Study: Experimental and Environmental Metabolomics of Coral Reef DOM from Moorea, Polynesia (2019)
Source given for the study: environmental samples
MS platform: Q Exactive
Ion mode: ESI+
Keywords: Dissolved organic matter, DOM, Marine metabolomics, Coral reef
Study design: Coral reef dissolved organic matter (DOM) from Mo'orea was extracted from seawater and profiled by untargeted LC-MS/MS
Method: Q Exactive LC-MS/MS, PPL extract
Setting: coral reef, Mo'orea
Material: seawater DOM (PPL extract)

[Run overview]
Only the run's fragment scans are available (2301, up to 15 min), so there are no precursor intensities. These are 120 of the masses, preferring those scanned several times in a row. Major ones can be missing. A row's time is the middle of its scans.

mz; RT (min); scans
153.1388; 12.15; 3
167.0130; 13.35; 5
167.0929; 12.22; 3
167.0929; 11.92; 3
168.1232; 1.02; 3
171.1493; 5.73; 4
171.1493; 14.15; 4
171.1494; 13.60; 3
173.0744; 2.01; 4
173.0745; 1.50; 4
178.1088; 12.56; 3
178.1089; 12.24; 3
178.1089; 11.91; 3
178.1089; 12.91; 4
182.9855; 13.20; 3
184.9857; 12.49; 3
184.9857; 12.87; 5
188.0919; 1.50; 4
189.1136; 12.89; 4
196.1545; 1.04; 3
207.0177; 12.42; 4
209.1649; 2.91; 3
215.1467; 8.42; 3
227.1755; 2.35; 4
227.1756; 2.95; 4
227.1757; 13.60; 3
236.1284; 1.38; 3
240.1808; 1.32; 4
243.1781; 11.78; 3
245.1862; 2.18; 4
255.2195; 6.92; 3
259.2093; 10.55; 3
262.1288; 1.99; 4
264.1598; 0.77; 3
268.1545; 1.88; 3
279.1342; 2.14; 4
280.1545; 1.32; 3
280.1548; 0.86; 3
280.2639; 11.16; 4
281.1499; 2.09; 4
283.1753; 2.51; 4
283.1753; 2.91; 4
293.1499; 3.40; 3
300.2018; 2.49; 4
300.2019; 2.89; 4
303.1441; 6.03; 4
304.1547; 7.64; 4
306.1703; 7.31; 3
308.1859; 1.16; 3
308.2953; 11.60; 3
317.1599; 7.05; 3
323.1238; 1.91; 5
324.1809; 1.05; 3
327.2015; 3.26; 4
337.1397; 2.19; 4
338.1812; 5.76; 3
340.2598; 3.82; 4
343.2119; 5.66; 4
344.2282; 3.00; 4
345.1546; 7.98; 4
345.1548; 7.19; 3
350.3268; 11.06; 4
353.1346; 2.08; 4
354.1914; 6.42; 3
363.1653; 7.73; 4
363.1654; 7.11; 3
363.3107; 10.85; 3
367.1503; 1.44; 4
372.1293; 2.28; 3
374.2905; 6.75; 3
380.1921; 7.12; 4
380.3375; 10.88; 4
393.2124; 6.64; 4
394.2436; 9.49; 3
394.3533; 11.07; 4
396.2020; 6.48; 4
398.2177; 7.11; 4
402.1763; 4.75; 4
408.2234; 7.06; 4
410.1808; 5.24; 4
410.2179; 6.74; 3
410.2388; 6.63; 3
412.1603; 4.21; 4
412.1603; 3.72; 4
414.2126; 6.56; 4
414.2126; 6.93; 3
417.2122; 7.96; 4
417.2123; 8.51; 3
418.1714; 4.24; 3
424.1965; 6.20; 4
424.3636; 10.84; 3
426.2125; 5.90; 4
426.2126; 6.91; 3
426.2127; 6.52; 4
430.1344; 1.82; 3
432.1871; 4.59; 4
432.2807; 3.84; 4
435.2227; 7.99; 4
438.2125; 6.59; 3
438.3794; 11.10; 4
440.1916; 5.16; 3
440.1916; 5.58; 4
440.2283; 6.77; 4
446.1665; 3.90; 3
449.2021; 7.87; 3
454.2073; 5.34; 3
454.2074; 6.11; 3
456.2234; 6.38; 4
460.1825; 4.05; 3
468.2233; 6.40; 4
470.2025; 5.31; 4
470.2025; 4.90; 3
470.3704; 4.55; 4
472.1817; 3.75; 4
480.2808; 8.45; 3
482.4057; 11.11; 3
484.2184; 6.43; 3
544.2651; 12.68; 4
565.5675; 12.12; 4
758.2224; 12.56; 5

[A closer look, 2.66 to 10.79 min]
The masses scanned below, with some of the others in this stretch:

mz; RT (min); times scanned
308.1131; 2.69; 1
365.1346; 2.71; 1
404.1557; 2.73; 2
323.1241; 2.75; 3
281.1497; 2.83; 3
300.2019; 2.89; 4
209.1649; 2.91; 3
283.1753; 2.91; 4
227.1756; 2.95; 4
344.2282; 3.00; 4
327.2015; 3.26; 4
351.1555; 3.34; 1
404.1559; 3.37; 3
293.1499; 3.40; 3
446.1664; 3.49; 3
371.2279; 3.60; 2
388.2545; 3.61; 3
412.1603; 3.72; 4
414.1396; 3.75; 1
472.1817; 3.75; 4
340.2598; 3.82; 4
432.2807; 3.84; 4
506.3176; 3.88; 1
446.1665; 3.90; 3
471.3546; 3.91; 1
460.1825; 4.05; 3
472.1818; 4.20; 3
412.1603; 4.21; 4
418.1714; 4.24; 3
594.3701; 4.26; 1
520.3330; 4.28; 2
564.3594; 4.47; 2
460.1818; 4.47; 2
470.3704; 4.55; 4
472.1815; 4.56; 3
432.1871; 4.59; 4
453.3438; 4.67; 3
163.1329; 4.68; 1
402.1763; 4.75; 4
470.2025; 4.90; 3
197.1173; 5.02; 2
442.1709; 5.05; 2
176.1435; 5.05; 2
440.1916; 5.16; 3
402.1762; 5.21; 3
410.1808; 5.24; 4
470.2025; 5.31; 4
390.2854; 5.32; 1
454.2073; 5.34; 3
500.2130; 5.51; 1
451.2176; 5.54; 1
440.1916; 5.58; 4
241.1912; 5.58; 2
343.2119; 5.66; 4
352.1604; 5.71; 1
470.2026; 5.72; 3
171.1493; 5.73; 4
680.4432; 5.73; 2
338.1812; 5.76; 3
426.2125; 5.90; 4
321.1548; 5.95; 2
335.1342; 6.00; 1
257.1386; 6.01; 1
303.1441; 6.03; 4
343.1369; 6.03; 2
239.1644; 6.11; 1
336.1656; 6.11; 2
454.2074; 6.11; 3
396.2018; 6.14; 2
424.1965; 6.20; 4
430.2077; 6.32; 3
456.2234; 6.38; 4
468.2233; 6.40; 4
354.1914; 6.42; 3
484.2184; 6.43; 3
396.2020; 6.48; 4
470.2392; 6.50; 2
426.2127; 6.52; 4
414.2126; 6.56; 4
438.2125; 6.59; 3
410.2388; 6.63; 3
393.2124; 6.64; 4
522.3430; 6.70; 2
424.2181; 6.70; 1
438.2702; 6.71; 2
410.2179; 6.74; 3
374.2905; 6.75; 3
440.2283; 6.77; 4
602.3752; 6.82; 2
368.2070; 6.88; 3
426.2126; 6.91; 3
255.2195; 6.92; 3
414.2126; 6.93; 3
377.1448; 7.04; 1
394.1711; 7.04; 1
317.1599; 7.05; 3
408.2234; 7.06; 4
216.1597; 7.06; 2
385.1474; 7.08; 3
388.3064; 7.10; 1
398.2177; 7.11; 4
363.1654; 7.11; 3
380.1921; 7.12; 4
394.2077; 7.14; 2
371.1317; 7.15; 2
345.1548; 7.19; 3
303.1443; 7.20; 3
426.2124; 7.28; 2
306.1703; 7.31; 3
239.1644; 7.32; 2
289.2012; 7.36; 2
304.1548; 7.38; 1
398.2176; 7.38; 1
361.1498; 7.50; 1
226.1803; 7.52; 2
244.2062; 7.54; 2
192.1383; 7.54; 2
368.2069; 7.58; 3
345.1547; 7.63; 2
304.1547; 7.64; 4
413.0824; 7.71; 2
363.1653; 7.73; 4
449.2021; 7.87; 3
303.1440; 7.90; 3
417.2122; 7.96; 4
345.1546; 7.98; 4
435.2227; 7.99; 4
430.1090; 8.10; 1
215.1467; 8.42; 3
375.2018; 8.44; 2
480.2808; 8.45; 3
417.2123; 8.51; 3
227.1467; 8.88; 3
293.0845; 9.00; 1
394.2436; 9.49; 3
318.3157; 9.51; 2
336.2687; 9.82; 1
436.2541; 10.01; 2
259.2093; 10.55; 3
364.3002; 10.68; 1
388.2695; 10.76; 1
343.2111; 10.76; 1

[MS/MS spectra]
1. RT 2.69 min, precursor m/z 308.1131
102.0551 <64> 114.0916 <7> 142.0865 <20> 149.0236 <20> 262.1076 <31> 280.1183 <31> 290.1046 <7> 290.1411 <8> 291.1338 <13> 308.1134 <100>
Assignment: Ion formula C15H18NO6+; adduct and structure open. Confidence 0.99.
Assigned peaks:
102.0551 C4H8NO2+
114.0916 C6H12NO+ (C9H6O5 lost)
142.0865 C7H12NO2+ (C8H6O4 lost)
149.0236 C8H5O3+ (C7H13NO3 lost)
262.1076 C14H16NO4+ (CH2O2 lost)
280.1183 C14H18NO5+ (CO lost)
308.1134 C15H18NO6+ precursor

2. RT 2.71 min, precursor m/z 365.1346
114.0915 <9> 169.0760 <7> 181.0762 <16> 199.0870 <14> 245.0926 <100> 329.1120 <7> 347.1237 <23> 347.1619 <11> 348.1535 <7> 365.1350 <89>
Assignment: C17H21N2O7+; most likely C17H20N2O7 as [M+H]+. No structure assigned. Confidence 0.84.
Assigned peaks:
114.0915 C6H12NO+
169.0760 C11H9N2+ (C6H12O7 lost)
181.0762 C12H9N2+ (C5H12O7 lost)
199.0870 C12H11N2O+ (C5H10O6 lost)
245.0926 C13H13N2O3+ (C4H8O4 lost)
347.1237 C17H19N2O6+ (H2O lost)
365.1350 C17H21N2O7+ precursor

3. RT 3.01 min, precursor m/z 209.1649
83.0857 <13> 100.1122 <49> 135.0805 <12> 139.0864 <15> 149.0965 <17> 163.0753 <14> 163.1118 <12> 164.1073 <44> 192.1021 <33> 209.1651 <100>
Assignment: Ion formula C12H21N2O+; adduct and structure open. Confidence 0.96.
Assigned peaks:
83.0857 C6H11+ (C6H10N2O lost)
100.1122 C6H14N+ (C6H7NO lost)
135.0805 C9H11O+ (C3H10N2 lost)
139.0864 C7H11N2O+ (C5H10 lost)
149.0965 C10H13O+ (C2H8N2 lost)
163.1118 C11H15O+ (CH6N2 lost)
164.1073 C10H14NO+ (C2H7N lost)
209.1651 C12H21N2O+ precursor

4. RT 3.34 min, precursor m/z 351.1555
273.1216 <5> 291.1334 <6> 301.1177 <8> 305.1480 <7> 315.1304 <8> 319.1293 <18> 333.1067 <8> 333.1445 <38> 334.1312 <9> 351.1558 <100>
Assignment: Ion formula probably C17H23N2O6+. Confidence 0.85.
Assigned peaks:
273.1216 C12H19NO6+•
291.1334 C15H19N2O4+ (C2H4O2 lost)
301.1177 C16H17N2O4+
319.1293 C16H19N2O5+ (CH4O lost)
333.1445 C17H21N2O5+ (H2O lost)
351.1558 C17H23N2O6+ precursor

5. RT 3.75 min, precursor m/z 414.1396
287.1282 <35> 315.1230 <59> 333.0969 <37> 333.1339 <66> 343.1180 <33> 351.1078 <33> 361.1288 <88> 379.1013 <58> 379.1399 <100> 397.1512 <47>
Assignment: C18H24NO10+; most likely C18H20O10 as [M+NH4]+. No structure assigned. Confidence 0.91.
Assigned peaks:
287.1282 C17H19O4+ (CH5NO6 lost)
333.0969 C17H17O7+
351.1078 C17H19O8+ (CH5NO2 lost)

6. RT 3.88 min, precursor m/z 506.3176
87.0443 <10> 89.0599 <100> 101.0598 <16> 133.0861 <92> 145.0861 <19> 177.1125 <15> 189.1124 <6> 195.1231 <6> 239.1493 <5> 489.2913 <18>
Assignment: C21H48NO12+; most likely C21H44O12 as [M+NH4]+. No structure assigned. Confidence 0.99.
Structure candidates for C21H44O12 [M+NH4]+, most likely first:
OCCOCCOCCOCCOCCOCC(O)COCCOCCOCCOCCO (in silico) 6%
OCCOCCOCCOCCOCCOCCOCC(O)COCCOCCOCCO (in silico) 6%
not listed 88%
Assigned peaks:
87.0443 C4H7O2+
89.0599 C4H9O2+
101.0598 C5H9O2+
133.0861 C6H13O3+
145.0861 C7H13O3+
177.1125 C8H17O4+
189.1124 C9H17O4+
195.1231 C8H19O5+
239.1493 C10H23O6+
489.2913 C21H45O12+ (NH3 lost)

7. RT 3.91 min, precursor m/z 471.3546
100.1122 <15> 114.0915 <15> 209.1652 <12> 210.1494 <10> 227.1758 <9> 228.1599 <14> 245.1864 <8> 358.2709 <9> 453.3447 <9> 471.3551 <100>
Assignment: C24H47N4O5+; most likely C24H46N4O5 as [M+H]+. No structure assigned. Confidence 0.96. Class: Fatty Acyls.
Assigned peaks:
100.1122 C6H14N+
114.0915 C6H12NO+
209.1652 C12H21N2O+
210.1494 C12H20NO2+
227.1758 C12H23N2O2+
228.1599 C12H22NO3+
245.1864 C12H25N2O3+
358.2709 C18H36N3O4+ (C6H11NO lost)
453.3447 C24H45N4O4+ (H2O lost)
471.3551 C24H47N4O5+ precursor

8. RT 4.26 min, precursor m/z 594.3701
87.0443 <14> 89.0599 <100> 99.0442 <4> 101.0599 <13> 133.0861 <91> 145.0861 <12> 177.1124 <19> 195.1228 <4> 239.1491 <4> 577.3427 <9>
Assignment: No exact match. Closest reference: dodecaethylene glycol, OCCOCCOCCOCCOCCOCCOCCOCCOCCOCCOCCOCCO ([M+NH4]+ 564.3590), shifted by +30.0106 (+CH2O). Likely C25H52O14, observed as [M+NH4]+. Treat the relationship as a lead only.
Assigned peaks:
87.0443 C4H7O2+
89.0599 C4H9O2+
133.0861 C6H13O3+
177.1124 C8H17O4+
577.3427 C25H53O14+ (NH3 lost)

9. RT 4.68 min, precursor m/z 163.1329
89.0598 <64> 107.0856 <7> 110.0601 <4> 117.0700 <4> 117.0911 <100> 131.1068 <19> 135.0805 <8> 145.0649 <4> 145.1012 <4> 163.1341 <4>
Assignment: C8H19O3+; most likely C8H18O3 as [M+H]+. No structure assigned. Confidence 1.00. Class: Organooxygen compounds.
Structure candidates for C8H18O3 [M+H]+, most likely first:
Diethylene glycol diethyl ether, CCOCCOCCOCC 31%
2,2-diethoxy-1-methoxypropane, CCOC(C)(COC)OCC 12%
1,1,2-triethoxyethane, CCOCC(OCC)OCC 5%
1,1-diethoxy-3-methoxypropane, CCOC(CCOC)OCC 3%
1,1-diethoxy-2-methoxypropane, CCOC(OCC)C(C)OC 3%
not listed 46%
Assigned peaks:
89.0598 C4H9O2+ (C4H10O lost)
117.0911 C6H13O2+ (C2H6O lost)
131.1068 C7H15O2+ (CH4O lost)
163.1341 C8H19O3+ precursor

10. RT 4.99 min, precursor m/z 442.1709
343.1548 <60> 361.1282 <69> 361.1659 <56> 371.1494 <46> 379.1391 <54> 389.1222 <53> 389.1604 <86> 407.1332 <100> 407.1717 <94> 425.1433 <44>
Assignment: Ion formula C20H28NO10+; adduct and structure open. Confidence 0.99.
Assigned peaks:
361.1282 C19H21O7+
379.1391 C19H23O8+ (CH5NO2 lost)
407.1332 C20H23O9+ (H2O + NH3 lost)

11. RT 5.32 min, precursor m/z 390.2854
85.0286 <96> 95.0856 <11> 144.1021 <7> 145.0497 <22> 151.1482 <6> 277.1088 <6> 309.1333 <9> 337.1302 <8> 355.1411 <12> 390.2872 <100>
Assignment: Level 3: CAR 13:0;O2 | C20H39NO6 | [M+H]+. Only the carbons, unsaturation and extra oxygens of the chain are known.
Assigned peaks:
85.0286 C4H5O2+
95.0856 C7H11+
144.1021 C7H14NO2+
145.0497 C6H9O4+
151.1482 C11H19+
390.2872 C20H40NO6+ precursor

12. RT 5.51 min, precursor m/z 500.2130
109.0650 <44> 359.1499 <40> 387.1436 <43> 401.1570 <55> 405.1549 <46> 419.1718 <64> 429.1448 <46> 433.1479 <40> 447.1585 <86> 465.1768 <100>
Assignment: Ion formula C23H34NO11+; adduct and structure open. Confidence 1.00.
Assigned peaks:
109.0650 C7H9O+
359.1499 C20H23O6+
387.1436 C21H23O7+
405.1549 C21H25O8+
419.1718 C22H27O8+
465.1768 C23H29O10+ (H2O + NH3 lost)

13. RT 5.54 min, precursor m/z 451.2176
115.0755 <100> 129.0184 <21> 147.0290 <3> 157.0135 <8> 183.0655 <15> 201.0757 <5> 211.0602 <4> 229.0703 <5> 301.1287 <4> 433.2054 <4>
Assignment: C20H35O11+; most likely C20H34O11 as [M+H]+. No structure assigned. Confidence 0.79. Class: Carboxylic acids and derivatives.
Assigned peaks:
115.0755 C6H11O2+
129.0184 C5H5O4+
157.0135 C6H5O5+
183.0655 C9H11O4+
201.0757 C9H13O5+
211.0602 C10H11O5+
229.0703 C10H13O6+

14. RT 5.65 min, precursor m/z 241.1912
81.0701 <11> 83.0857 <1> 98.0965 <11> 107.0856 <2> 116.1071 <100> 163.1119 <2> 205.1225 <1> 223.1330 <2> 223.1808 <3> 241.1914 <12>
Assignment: Ion formula C13H25N2O2+; adduct and structure open. Confidence 1.00. Class: Organooxygen compounds.
Assigned peaks:
81.0701 C6H9+ (C7H16N2O2 lost)
98.0965 C6H12N+ (C7H13NO2 lost)
116.1071 C6H14NO+ (C7H11NO lost)
241.1914 C13H25N2O2+ precursor

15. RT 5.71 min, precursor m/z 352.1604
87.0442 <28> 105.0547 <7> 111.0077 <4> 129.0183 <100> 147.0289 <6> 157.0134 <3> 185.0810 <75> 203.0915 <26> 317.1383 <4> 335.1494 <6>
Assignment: C14H26NO9+; most likely C14H22O9 as [M+NH4]+. No structure assigned. Confidence 0.98. Class: Carboxylic acids and derivatives.
Assigned peaks:
87.0442 C4H7O2+
105.0547 C4H9O3+
111.0077 C5H3O3+
129.0183 C5H5O4+
147.0289 C5H7O5+
185.0810 C9H13O4+ (C5H13NO5 lost)
203.0915 C9H15O5+ (C5H11NO4 lost)

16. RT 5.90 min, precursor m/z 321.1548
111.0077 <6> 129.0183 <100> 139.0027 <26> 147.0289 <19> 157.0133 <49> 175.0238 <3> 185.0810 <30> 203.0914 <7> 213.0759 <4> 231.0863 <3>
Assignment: C14H25O8+; most likely C14H24O8 as [M+H]+. No structure assigned. Confidence 1.00. Class: Carboxylic acids and derivatives.
Assigned peaks:
111.0077 C5H3O3+
129.0183 C5H5O4+ (C9H20O4 lost)
147.0289 C5H7O5+ (C9H18O3 lost)
157.0133 C6H5O5+
185.0810 C9H13O4+ (C5H12O4 lost)
203.0914 C9H15O5+ (C5H10O3 lost)

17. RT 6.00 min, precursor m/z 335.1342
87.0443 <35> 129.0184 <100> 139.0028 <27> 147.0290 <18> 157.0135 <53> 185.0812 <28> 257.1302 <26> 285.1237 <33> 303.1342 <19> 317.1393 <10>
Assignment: C14H23O9+; most likely C14H22O9 as [M+H]+. No structure assigned. Confidence 0.97. Class: Carboxylic acids and derivatives.
Assigned peaks:
87.0443 C4H7O2+
129.0184 C5H5O4+
147.0290 C5H7O5+ (C9H16O4 lost)
157.0135 C6H5O5+ (C8H18O4 lost)
185.0812 C9H13O4+ (C5H10O5 lost)

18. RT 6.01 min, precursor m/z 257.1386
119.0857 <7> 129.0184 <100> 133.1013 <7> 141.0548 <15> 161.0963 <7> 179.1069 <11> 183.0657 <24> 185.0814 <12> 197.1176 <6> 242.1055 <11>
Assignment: Ion formula C13H21O5+; adduct and structure open. Confidence 0.99.
Assigned peaks:
119.0857 C9H11+ (C4H10O5 lost)
129.0184 C5H5O4+ (C8H16O lost)
133.1013 C10H13+ (C3H8O5 lost)
141.0548 C7H9O3+ (C6H12O2 lost)
161.0963 C11H13O+
179.1069 C11H15O2+ (C2H6O3 lost)
183.0657 C9H11O4+ (C4H10O lost)
185.0814 C9H13O4+ (C4H8O lost)
197.1176 C11H17O3+ (C2H4O2 lost)

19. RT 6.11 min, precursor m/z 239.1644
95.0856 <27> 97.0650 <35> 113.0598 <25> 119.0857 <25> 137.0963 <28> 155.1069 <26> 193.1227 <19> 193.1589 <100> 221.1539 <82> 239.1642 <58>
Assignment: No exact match. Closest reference: 5-(6-Methyl-6-hydroxyheptyl)furan-2(5H)-one, CC(C)(O)CCCCCC1C=CC(=O)O1 ([M+H-H2O]+ 195.1380), shifted by +44.0262 (+C2H4O). Ion formula C14H23O3+. The scaffold is a hypothesis.
Assigned peaks:
95.0856 C7H11+ (C7H12O3 lost)
97.0650 C6H9O+ (C8H14O2 lost)
113.0598 C6H9O2+ (C8H14O lost)
119.0857 C9H11+ (C5H12O3 lost)
137.0963 C9H13O+ (C5H10O2 lost)
155.1069 C9H15O2+ (C5H8O lost)
193.1227 C12H17O2+ (C2H6O lost)
193.1589 C13H21O+ (CH2O2 lost)
221.1539 C14H21O2+ (H2O lost)
239.1642 C14H23O3+ precursor

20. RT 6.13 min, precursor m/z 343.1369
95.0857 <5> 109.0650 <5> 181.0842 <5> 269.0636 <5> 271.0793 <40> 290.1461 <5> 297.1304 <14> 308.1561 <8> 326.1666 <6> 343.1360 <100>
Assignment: This mass peaks at the same time as that of scan 16, and the two masses fit one molecule, C14H24O8, as [M+H]+ there and [M+Na]+ here. So this ion is probably C14H24NaO8+.
Assigned peaks:
95.0857 C7H11+
109.0650 C7H9O+
181.0842 C8H14NaO3+ (C6H10O5 lost)
269.0636 C10H14NaO7+ (C4H10O lost)
271.0793 C10H16NaO7+ (C4H8O lost)
297.1304 C13H22NaO6+ (CH2O2 lost)
343.1360 C14H24NaO8+ precursor

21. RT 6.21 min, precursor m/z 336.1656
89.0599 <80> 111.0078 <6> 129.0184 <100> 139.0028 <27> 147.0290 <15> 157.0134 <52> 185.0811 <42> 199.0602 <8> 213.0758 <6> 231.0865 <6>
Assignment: C14H26NO8+; most likely C14H22O8 as [M+NH4]+. No structure assigned. Confidence 0.99. Class: Carboxylic acids and derivatives.
Assigned peaks:
89.0599 C4H9O2+
111.0078 C5H3O3+
129.0184 C5H5O4+
147.0290 C5H7O5+ (C9H19NO3 lost)
157.0134 C6H5O5+
185.0811 C9H13O4+ (C5H13NO4 lost)
231.0865 C10H15O6+ (C4H11NO2 lost)

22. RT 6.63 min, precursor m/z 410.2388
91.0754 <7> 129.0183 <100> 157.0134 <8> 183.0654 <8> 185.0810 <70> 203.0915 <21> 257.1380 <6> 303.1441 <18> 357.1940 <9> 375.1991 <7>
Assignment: C18H36NO9+; most likely C18H32O9 as [M+NH4]+. No structure assigned. Confidence 1.00. Class: Carboxylic acids and derivatives.
Assigned peaks:
91.0754 C4H11O2+
129.0183 C5H5O4+
157.0134 C6H5O5+
183.0654 C9H11O4+
185.0810 C9H13O4+
203.0915 C9H15O5+

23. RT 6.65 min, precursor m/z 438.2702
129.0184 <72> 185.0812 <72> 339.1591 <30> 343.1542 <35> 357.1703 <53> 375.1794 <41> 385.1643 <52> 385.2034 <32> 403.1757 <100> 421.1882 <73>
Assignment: C20H40NO9+; most likely C20H36O9 as [M+NH4]+. No structure assigned. Much of the strong signal is not assigned to this ion.

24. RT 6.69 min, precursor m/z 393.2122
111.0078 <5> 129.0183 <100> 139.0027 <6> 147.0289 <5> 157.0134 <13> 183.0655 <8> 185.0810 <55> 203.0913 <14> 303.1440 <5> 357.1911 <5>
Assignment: Comes out with scan 22, and the two masses fit one molecule, C18H32O9, as [M+NH4]+ there and [M+H]+ here. So this ion is probably C18H33O9+.
Assigned peaks:
111.0078 C5H3O3+
129.0183 C5H5O4+
147.0289 C5H7O5+
157.0134 C6H5O5+
183.0655 C9H11O4+
185.0810 C9H13O4+
203.0913 C9H15O5+ (C9H18O4 lost)
303.1440 C14H23O7+ (C4H10O2 lost)
357.1911 C18H29O7+ (2 H2O lost)

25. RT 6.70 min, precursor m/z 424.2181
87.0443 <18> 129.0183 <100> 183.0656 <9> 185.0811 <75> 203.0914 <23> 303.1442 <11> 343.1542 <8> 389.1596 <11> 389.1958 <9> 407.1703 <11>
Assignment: C18H34NO10+; most likely C18H30O10 as [M+NH4]+. No structure assigned. Confidence 0.99. Class: Carboxylic acids and derivatives.
Assigned peaks:
87.0443 C4H7O2+
129.0183 C5H5O4+
183.0656 C9H11O4+
185.0811 C9H13O4+
203.0914 C9H15O5+
303.1442 C14H23O7+ (C4H11NO3 lost)

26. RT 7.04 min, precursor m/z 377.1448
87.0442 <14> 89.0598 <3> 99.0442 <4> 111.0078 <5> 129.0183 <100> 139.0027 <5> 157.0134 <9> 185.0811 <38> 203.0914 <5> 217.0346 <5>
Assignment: Ion formula C16H25O10+; adduct and structure open. Confidence 0.99. Class: Carboxylic acids and derivatives.
Assigned peaks:
87.0442 C4H7O2+
111.0078 C5H3O3+
129.0183 C5H5O4+
157.0134 C6H5O5+
185.0811 C9H13O4+ (C7H12O6 lost)
203.0914 C9H15O5+ (C7H10O5 lost)
217.0346 C8H9O7+ (C8H16O3 lost)

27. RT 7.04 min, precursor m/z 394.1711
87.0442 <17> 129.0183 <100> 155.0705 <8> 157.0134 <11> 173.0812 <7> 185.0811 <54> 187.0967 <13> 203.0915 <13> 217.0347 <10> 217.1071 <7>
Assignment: C16H28NO10+; most likely C16H24O10 as [M+NH4]+. No structure assigned. Confidence 0.98. Class: Carboxylic acids and derivatives.
Assigned peaks:
87.0442 C4H7O2+
129.0183 C5H5O4+
155.0705 C8H11O3+
157.0134 C6H5O5+
173.0812 C8H13O4+
185.0811 C9H13O4+
187.0967 C9H15O4+
203.0915 C9H15O5+ (C7H13NO5 lost)
217.0347 C8H9O7+ (C8H19NO3 lost)
217.1071 C10H17O5+ (C6H11NO5 lost)

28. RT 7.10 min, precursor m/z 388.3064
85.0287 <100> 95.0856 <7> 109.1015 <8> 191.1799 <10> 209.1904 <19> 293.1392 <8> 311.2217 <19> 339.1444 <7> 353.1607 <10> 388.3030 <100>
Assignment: Level 3: CAR 14:0;O | C21H41NO5 | [M+H]+.
Assigned peaks:
85.0287 C4H5O2+
95.0856 C7H11+
109.1015 C8H13+
191.1799 C14H23+
209.1904 C14H25O+ (C7H17NO4 lost)
311.2217 C18H31O4+
388.3030 C21H42NO5+ precursor

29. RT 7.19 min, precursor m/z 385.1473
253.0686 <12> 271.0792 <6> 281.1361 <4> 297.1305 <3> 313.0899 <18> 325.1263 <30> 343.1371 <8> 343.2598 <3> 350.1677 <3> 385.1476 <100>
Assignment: C16H26NaO9+; most likely C16H26O9 as [M+Na]+. No structure assigned. Confidence 0.97. Class: Carboxylic acids and derivatives.
Assigned peaks:
253.0686 C10H14NaO6+ (C6H12O3 lost)
271.0792 C10H16NaO7+ (C6H10O2 lost)
281.1361 C13H22NaO5+ (C3H4O4 lost)
297.1305 C13H22NaO6+ (C3H4O3 lost)
313.0899 C12H18NaO8+ (C4H8O lost)
325.1263 C14H22NaO7+ (C2H4O2 lost)
343.1371 C14H24NaO8+ (C2H2O lost)
385.1476 C16H26NaO9+ precursor

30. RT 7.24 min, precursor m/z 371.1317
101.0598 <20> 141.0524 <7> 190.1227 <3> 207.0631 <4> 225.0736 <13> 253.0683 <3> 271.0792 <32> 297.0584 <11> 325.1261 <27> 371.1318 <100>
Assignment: C15H24NaO9+; most likely C15H24O9 as [M+Na]+. No structure assigned. Confidence 0.98. Class: Carboxylic acids and derivatives.
Assigned peaks:
101.0598 C5H9O2+
141.0524 C5H10NaO3+
207.0631 C9H12NaO4+ (C6H12O5 lost)
225.0736 C9H14NaO5+ (C6H10O4 lost)
253.0683 C10H14NaO6+ (C5H10O3 lost)
271.0792 C10H16NaO7+ (C5H8O2 lost)
297.0584 C11H14NaO8+ (C4H10O lost)
325.1261 C14H22NaO7+ (CH2O2 lost)
371.1318 C15H24NaO9+ precursor

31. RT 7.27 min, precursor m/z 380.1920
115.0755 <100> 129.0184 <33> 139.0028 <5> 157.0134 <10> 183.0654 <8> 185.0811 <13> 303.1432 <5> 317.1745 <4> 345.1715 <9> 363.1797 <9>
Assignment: Appears at about the same time as scan 29, and the two masses fit one molecule, C16H26O9, as [M+Na]+ there and [M+NH4]+ here. That would make the ion C16H30NO9+.
Assigned peaks:
115.0755 C6H11O2+
129.0184 C5H5O4+
157.0134 C6H5O5+
183.0654 C9H11O4+
185.0811 C9H13O4+ (C7H17NO5 lost)
303.1432 C14H23O7+ (C2H7NO2 lost)

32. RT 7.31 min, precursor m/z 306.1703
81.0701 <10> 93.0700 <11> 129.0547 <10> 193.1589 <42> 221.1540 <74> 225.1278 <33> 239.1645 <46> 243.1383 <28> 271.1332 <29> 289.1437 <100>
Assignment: C17H24NO4+; most likely C17H20O4 as [M+NH4]+. No structure assigned. Confidence 1.00.
Assigned peaks:
81.0701 C6H9+
93.0700 C7H9+
129.0547 C6H9O3+ (C11H15NO lost)
193.1589 C13H21O+ (C4H3NO3 lost)
221.1540 C14H21O2+ (C3H3NO2 lost)
225.1278 C16H17O+
239.1645 C14H23O3+ (C3HNO lost)
243.1383 C16H19O2+ (CH5NO2 lost)
271.1332 C17H19O3+ (H2O + NH3 lost)
289.1437 C17H21O4+ (NH3 lost)

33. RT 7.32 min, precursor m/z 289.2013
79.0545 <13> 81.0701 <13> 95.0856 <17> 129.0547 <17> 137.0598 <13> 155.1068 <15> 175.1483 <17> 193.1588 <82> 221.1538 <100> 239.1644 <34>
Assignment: C15H29O5+; most likely C15H28O5 as [M+H]+. No structure assigned. Confidence 1.00.
Assigned peaks:
79.0545 C6H7+
81.0701 C6H9+
95.0856 C7H11+ (C8H18O5 lost)
129.0547 C6H9O3+ (C9H20O2 lost)
137.0598 C8H9O2+
155.1068 C9H15O2+ (C6H14O3 lost)
175.1483 C13H19+
193.1588 C13H21O+
221.1538 C14H21O2+
239.1644 C14H23O3+

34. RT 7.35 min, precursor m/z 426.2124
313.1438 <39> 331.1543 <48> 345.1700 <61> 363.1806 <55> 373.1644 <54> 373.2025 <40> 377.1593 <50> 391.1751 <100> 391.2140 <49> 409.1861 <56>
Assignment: C21H32NO8+; most likely C21H28O8 as [M+NH4]+. No structure assigned. Confidence 0.97.
Assigned peaks:
313.1438 C19H21O4+
331.1543 C19H23O5+
345.1700 C20H25O5+
363.1806 C20H27O6+ (CH5NO2 lost)
373.1644 C21H25O6+ (2 H2O + NH3 lost)
377.1593 C20H25O7+
391.1751 C21H27O7+ (H2O + NH3 lost)
409.1861 C21H29O8+ (NH3 lost)

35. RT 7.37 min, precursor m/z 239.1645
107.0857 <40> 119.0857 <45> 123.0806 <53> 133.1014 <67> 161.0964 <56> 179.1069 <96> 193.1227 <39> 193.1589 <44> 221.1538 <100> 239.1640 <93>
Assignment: Ion formula C14H23O3+; adduct and structure open. Confidence 1.00.
Assigned peaks:
107.0857 C8H11+ (C6H12O3 lost)
119.0857 C9H11+ (C5H12O3 lost)
123.0806 C8H11O+ (C6H12O2 lost)
133.1014 C10H13+ (C4H10O3 lost)
161.0964 C11H13O+
179.1069 C11H15O2+ (C3H8O lost)
193.1227 C12H17O2+ (C2H6O lost)
193.1589 C13H21O+ (CH2O2 lost)
221.1538 C14H21O2+ (H2O lost)
239.1640 C14H23O3+ precursor

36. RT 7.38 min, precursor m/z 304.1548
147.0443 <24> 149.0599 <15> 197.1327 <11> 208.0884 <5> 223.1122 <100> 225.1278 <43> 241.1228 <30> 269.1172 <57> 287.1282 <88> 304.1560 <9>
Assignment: C17H22NO4+; most likely C17H18O4 as [M+NH4]+. No structure assigned. Confidence 0.95.
Assigned peaks:
147.0443 C9H7O2+ (C8H15NO2 lost)
149.0599 C9H9O2+ (C8H13NO2 lost)
197.1327 C15H17+ (C2H5NO4 lost)
223.1122 C16H15O+
225.1278 C16H17O+ (CH5NO3 lost)
241.1228 C16H17O2+ (CH5NO2 lost)
269.1172 C17H17O3+ (H2O + NH3 lost)
287.1282 C17H19O4+ (NH3 lost)
304.1560 C17H22NO4+ precursor

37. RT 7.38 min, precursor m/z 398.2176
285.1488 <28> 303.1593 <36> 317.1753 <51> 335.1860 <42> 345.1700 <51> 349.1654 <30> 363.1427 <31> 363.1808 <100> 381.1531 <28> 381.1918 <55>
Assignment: C20H32NO7+; most likely C20H28O7 as [M+NH4]+. No structure assigned. Confidence 0.96.
Assigned peaks:
285.1488 C18H21O3+
303.1593 C18H23O4+
317.1753 C19H25O4+
335.1860 C19H27O5+ (CH5NO2 lost)
345.1700 C20H25O5+ (2 H2O + NH3 lost)
349.1654 C19H25O6+
363.1808 C20H27O6+ (H2O + NH3 lost)
381.1918 C20H29O7+ (NH3 lost)

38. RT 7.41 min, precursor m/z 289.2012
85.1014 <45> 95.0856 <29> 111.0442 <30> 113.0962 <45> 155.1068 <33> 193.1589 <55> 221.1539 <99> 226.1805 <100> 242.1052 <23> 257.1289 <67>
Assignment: C15H29O5+; most likely C15H28O5 as [M+H]+. No structure assigned. Confidence 0.94.
Assigned peaks:
85.1014 C6H13+
95.0856 C7H11+ (C8H18O5 lost)
111.0442 C6H7O2+
113.0962 C7H13O+ (C8H16O4 lost)
155.1068 C9H15O2+ (C6H14O3 lost)
193.1589 C13H21O+
221.1539 C14H21O2+

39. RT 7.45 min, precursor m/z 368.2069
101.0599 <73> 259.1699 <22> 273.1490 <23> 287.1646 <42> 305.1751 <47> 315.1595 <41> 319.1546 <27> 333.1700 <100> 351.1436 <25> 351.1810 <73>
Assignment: C19H30NO6+; most likely C19H26O6 as [M+NH4]+. No structure assigned. Confidence 0.99.
Assigned peaks:
101.0599 C5H9O2+
259.1699 C17H23O2+ (C2H7NO4 lost)
273.1490 C17H21O3+
287.1646 C18H23O3+
305.1751 C18H25O4+ (CH5NO2 lost)
315.1595 C19H23O4+ (2 H2O + NH3 lost)
319.1546 C18H23O5+
333.1700 C19H25O5+ (H2O + NH3 lost)
351.1810 C19H27O6+ (NH3 lost)

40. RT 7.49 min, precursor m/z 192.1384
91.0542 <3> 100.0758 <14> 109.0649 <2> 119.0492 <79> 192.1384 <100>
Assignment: [M+H]+ of C12H17NO: DEET, CCN(CC)C(=O)c1cccc(C)c1. Confidence 0.94. Class: Benzene and substituted derivatives.
Structure candidates for C12H17NO [M+H]+, most likely first:
DEET, CCN(CC)C(=O)c1cccc(C)c1 94%
not listed 6%
Assigned peaks:
100.0758 C5H10NO+ (*C(=O)N(CC)CC)
119.0492 C8H7O+ (*C(=O)c1cccc(C)c1)
192.1384 C12H18NO+ precursor

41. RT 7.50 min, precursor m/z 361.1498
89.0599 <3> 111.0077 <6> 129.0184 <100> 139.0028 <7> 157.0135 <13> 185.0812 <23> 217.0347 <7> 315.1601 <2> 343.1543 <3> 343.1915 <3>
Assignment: C16H25O9+; most likely C16H24O9 as [M+H]+. No structure assigned. Confidence 0.72.
Assigned peaks:
111.0077 C5H3O3+
129.0184 C5H5O4+
157.0135 C6H5O5+
185.0812 C9H13O4+ (C7H12O5 lost)
217.0347 C8H9O7+ (C8H16O2 lost)

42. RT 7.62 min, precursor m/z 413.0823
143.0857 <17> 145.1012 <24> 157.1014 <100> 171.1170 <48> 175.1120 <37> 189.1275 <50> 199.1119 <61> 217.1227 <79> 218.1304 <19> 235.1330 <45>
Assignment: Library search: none. Tentative formulas, best first: C16H22BrN4O4+, score 0.14; C16H17N2O11+, score 0.08. Small ions: 171.1170 C13H15+, 157.1014 C12H13+, 145.1012 C11H13+, 143.0857 C11H11+.

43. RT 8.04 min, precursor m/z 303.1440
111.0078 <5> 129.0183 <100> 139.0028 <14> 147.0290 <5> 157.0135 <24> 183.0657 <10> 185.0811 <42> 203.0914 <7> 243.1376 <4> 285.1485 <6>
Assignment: C14H23O7+; most likely C14H22O7 as [M+H]+. No structure assigned. Confidence 0.87. Class: Carboxylic acids and derivatives.
Assigned peaks:
111.0078 C5H3O3+ (C9H20O4 lost)
129.0183 C5H5O4+ (C9H18O3 lost)
147.0290 C5H7O5+ (C9H16O2 lost)
157.0135 C6H5O5+ (C8H18O2 lost)
183.0657 C9H11O4+ (C5H12O3 lost)
185.0811 C9H13O4+ (C5H10O3 lost)
203.0914 C9H15O5+ (C5H8O2 lost)

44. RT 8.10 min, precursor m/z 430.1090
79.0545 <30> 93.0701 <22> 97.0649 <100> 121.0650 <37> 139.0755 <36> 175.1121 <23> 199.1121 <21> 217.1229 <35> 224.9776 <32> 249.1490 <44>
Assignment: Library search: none. Tentative formulas, best first: C12H26NNaO12P+, score 0.09. Small ions: 139.0755 C8H11O2+, 121.0650 C8H9O+, 97.0649 C6H9O+, 93.0701 C7H9+, 79.0545 C6H7+.

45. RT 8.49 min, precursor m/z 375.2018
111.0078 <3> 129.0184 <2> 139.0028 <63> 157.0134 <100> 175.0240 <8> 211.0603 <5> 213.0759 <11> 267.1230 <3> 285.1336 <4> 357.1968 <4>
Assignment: C18H31O8+; most likely C18H30O8 as [M+H]+. No structure assigned. Confidence 0.89. Class: Carboxylic acids and derivatives.
Assigned peaks:
157.0134 C6H5O5+
175.0240 C6H7O6+
213.0759 C10H13O5+ (C8H18O3 lost)
285.1336 C14H21O6+ (C4H10O2 lost)

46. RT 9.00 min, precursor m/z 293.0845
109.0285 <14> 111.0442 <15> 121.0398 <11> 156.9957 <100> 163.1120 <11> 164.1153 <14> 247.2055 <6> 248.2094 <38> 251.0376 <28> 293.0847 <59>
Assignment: Tentatively 4-((4-Isopropoxyphenyl)sulfonyl)phenol, CC(C)Oc1ccc(S(=O)(=O)c2ccc(O)cc2)cc1 (C15H16O4S, [M+H]+). Confidence 0.53. Class: Benzene and substituted derivatives.
Structure candidates for C15H16O4S [M+H]+, most likely first:
4-((4-Isopropoxyphenyl)sulfonyl)phenol, CC(C)Oc1ccc(S(=O)(=O)c2ccc(O)cc2)cc1 53%
not listed 47%
Assigned peaks:
109.0285 C6H5O2+ (C9H12O2S lost)
111.0442 C6H7O2+ (C9H10O2S lost)
156.9957 C6H5O3S+ (C9H12O lost)
163.1120 C11H15O+ (C4H2O3S lost)
251.0376 C12H11O4S+ (C3H6 lost)
293.0847 C15H17O4S+ precursor

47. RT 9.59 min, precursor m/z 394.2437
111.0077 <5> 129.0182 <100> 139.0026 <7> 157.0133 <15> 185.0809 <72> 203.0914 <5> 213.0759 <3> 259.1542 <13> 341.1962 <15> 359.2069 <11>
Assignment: C18H36NO8+; most likely C18H32O8 as [M+NH4]+. No structure assigned. Confidence 1.00. Class: Carboxylic acids and derivatives.
Assigned peaks:
111.0077 C5H3O3+
129.0182 C5H5O4+
157.0133 C6H5O5+
185.0809 C9H13O4+
203.0914 C9H15O5+ (C9H21NO3 lost)
259.1542 C13H23O5+ (C5H13NO3 lost)
341.1962 C18H29O6+ (2 H2O + NH3 lost)
359.2069 C18H31O7+ (H2O + NH3 lost)

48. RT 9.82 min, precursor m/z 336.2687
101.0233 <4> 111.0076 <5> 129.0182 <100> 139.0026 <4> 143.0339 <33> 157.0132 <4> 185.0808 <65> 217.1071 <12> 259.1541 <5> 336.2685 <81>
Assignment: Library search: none. No confident formula. Small ions: 129.0182 C5H5O4+.

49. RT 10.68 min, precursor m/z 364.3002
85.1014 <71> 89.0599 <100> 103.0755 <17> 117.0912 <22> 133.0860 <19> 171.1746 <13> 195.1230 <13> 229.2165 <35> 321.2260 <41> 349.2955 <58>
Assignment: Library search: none. No confident formula. Small ions: 171.1746 C11H23O+, 133.0860 C6H13O3+, 117.0912 C6H13O2+, 103.0755 C5H11O2+, 89.0599 C4H9O2+, 85.1014 C6H13+.

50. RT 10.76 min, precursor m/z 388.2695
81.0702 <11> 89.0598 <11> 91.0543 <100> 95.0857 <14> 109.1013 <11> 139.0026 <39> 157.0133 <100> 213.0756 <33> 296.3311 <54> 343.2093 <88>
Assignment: C20H38NO6+; most likely C20H34O6 as [M+NH4]+. No structure assigned. A better scan would help confirm this. Confidence 0.73.
Assigned peaks:
81.0702 C6H9+
89.0598 C4H9O2+
91.0543 C7H7+
95.0857 C7H11+
109.1013 C8H13+
157.0133 C6H5O5+
213.0756 C10H13O5+

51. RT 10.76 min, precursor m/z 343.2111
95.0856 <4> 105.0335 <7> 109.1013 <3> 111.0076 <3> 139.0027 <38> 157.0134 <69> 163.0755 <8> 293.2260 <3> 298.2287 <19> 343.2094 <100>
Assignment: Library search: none. No confident formula. Small ions: 157.0134 C6H5O5+, 95.0856 C7H11+.

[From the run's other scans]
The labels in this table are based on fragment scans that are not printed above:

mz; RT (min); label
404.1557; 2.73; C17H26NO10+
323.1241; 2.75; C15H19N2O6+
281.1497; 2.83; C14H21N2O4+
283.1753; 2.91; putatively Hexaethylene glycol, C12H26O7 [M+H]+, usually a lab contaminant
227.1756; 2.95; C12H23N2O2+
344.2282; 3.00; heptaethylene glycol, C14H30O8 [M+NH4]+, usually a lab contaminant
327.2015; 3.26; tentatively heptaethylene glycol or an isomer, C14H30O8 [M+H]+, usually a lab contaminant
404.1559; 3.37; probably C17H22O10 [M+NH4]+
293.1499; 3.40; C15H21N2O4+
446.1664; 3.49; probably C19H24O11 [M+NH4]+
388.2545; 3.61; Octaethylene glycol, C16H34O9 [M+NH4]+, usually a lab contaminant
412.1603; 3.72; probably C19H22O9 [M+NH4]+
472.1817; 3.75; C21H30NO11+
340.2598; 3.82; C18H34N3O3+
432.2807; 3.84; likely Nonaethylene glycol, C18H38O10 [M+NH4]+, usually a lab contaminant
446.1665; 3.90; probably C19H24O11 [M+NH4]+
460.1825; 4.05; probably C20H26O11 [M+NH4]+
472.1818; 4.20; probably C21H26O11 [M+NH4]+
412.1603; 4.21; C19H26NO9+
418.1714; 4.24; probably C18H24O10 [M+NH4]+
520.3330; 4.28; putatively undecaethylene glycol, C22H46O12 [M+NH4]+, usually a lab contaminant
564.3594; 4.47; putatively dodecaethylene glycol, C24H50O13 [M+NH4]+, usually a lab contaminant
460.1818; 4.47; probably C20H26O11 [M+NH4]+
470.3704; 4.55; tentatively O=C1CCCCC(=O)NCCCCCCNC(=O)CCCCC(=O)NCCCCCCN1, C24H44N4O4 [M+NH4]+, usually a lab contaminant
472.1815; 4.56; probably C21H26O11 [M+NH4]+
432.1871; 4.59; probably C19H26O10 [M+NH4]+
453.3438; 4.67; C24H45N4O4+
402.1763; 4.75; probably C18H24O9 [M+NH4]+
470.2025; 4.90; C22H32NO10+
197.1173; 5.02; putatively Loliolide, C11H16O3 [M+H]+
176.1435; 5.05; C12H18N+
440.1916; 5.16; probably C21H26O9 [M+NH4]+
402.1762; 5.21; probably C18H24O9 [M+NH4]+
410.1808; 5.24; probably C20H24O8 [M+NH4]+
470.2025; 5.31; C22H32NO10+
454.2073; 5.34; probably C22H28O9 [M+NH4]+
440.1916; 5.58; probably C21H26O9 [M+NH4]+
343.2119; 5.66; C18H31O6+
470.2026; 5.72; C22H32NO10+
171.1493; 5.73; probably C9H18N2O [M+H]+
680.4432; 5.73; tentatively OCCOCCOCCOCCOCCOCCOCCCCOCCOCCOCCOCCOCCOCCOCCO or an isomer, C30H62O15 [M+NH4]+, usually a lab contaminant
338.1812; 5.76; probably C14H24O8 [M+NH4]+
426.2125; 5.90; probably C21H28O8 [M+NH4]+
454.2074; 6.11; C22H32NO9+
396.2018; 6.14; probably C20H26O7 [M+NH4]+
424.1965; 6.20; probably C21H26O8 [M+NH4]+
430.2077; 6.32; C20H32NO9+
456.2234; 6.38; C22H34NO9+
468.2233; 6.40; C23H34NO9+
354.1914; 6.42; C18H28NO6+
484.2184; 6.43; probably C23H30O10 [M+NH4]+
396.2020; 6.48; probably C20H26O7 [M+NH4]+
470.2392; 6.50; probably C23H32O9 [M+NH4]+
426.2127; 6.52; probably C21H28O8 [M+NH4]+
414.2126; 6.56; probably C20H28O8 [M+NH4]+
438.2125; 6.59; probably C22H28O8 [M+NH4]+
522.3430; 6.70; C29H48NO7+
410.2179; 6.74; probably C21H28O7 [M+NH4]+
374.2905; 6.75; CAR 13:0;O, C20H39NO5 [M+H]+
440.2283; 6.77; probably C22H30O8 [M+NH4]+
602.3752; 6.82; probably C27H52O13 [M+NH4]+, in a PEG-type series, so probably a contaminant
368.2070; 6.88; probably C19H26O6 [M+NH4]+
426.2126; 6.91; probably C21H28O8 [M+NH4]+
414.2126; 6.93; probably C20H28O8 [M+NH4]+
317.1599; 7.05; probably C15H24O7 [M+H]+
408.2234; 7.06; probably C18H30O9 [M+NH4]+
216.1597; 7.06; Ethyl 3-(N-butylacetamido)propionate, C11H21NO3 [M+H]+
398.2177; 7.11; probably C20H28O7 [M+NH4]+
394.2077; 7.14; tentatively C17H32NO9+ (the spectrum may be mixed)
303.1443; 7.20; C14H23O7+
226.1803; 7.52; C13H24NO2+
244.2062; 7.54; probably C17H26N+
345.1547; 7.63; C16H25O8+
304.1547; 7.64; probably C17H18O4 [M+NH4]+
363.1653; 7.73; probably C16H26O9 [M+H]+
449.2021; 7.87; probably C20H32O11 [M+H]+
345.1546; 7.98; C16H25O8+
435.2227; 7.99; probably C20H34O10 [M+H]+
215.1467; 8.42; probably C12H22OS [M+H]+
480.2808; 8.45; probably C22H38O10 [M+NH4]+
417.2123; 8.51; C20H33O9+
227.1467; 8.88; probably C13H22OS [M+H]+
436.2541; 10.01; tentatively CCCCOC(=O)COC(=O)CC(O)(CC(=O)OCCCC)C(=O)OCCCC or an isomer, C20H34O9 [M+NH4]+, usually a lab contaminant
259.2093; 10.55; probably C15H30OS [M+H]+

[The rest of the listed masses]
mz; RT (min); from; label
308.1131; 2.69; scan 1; C15H18NO6+
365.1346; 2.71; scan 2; probably C17H20N2O7 [M+H]+
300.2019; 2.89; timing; probably [M+NH4]+ of the molecule that gives 283.1753 (putatively Hexaethylene glycol), usually a lab contaminant
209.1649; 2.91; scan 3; C12H21N2O+
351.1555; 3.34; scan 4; tentatively C17H23N2O6+
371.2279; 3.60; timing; probably [M+H]+ of the molecule that gives 388.2545 (Octaethylene glycol), usually a lab contaminant
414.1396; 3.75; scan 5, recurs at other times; probably C18H20O10 [M+NH4]+ (perhaps background, or a peak's tail)
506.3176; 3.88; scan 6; probably C21H44O12 [M+NH4]+
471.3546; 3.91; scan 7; probably C24H46N4O5 [M+H]+
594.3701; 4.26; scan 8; probably C25H52O14 [M+NH4]+
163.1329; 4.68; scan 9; probably C8H18O3 [M+H]+
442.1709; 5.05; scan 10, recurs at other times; C20H28NO10+ (perhaps background, or a peak's tail)
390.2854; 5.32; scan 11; CAR 13:0;O2, C20H39NO6 [M+H]+
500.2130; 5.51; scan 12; C23H34NO11+
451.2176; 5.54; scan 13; probably C20H34O11 [M+H]+
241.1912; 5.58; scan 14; C13H25N2O2+
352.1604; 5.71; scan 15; probably C14H22O9 [M+NH4]+
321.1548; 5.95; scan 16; probably C14H24O8 [M+H]+
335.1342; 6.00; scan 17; probably C14H22O9 [M+H]+
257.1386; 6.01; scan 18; C13H21O5+
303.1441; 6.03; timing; probably [M+H-H2O]+ of the molecule that gives 321.1548 (C14H24O8)
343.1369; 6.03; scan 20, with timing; probably [M+Na]+ of the molecule that gives 321.1548 (C14H24O8)
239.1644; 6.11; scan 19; C14H23O3+
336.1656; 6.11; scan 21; probably C14H22O8 [M+NH4]+
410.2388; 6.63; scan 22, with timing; probably [M+NH4]+ of the molecule that gives 393.2124 (C18H32O9)
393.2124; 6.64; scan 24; probably C18H32O9 [M+H]+
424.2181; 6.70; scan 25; probably C18H30O10 [M+NH4]+
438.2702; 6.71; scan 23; probably C20H36O9 [M+NH4]+ (the spectrum may be mixed)
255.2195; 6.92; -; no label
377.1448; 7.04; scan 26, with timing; probably [M+H]+ of the molecule that gives 394.1711 (C16H24O10)
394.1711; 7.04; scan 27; probably C16H24O10 [M+NH4]+
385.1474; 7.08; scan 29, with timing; probably [M+Na]+ of the molecule that gives 380.1921 (C16H26O9)
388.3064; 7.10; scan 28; CAR 14:0;O, C21H41NO5 [M+H]+
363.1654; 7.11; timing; probably [M+H]+ of the molecule that gives 380.1921 (C16H26O9)
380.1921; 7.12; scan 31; probably C16H26O9 [M+NH4]+
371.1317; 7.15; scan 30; probably C15H24O9 [M+Na]+
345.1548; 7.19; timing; probably [M+H-H2O]+ of the molecule that gives 380.1921 (C16H26O9)
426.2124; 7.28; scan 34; probably C21H28O8 [M+NH4]+
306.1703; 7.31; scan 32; probably C17H20O4 [M+NH4]+
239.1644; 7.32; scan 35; C14H23O3+
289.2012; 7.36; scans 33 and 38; probably C15H28O5 [M+H]+
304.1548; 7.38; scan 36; probably C17H18O4 [M+NH4]+
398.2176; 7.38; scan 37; probably C20H28O7 [M+NH4]+
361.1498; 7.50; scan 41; probably C16H24O9 [M+H]+
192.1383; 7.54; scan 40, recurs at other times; DEET, C12H17NO [M+H]+ (perhaps background, or a peak's tail)
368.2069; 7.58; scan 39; probably C19H26O6 [M+NH4]+
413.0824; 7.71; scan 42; no label
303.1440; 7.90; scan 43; probably C14H22O7 [M+H]+
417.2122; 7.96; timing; probably [M+H-H2O]+ of the molecule that gives 435.2227 (C20H34O10)
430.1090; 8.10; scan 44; no label
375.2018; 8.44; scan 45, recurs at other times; probably C18H30O8 [M+H]+ (perhaps background, or a peak's tail)
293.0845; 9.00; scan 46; tentatively 4-((4-Isopropoxyphenyl)sulfonyl)phenol, C15H16O4S [M+H]+, usually a lab contaminant
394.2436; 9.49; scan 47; probably C18H32O8 [M+NH4]+
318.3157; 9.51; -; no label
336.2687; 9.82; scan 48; no label
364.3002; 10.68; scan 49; no label
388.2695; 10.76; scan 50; probably C20H34O6 [M+NH4]+
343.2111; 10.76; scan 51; no label

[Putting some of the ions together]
- At 2.91 min, 2 masses probably come from one molecule, putatively Hexaethylene glycol (C12H26O7), usually a lab contaminant: 283.1753 [M+H]+ and 300.2019 [M+NH4]+.
- At 3.61 min, 2 masses probably come from one molecule, Octaethylene glycol (C16H34O9), usually a lab contaminant: 388.2545 [M+NH4]+ and 371.2279 [M+H]+.
- At 5.95 min, 3 masses probably come from one molecule, C14H24O8: 321.1548 [M+H]+, 343.1369 [M+Na]+ and 303.1441 [M+H-H2O]+.
- At 6.64 min, 2 masses probably come from one molecule, C18H32O9: 393.2124 [M+H]+ and 410.2388 [M+NH4]+.
- At 7.04 min, 2 masses probably come from one molecule, C16H24O10: 394.1711 [M+NH4]+ and 377.1448 [M+H]+.
- At 7.12 min, 4 masses probably come from one molecule, C16H26O9: 380.1921 [M+NH4]+, 363.1654 [M+H]+, 385.1474 [M+Na]+ and 345.1548 [M+H-H2O]+.
- At 7.99 min, 2 masses probably come from one molecule, C20H34O10: 435.2227 [M+H]+ and 417.2122 [M+H-H2O]+.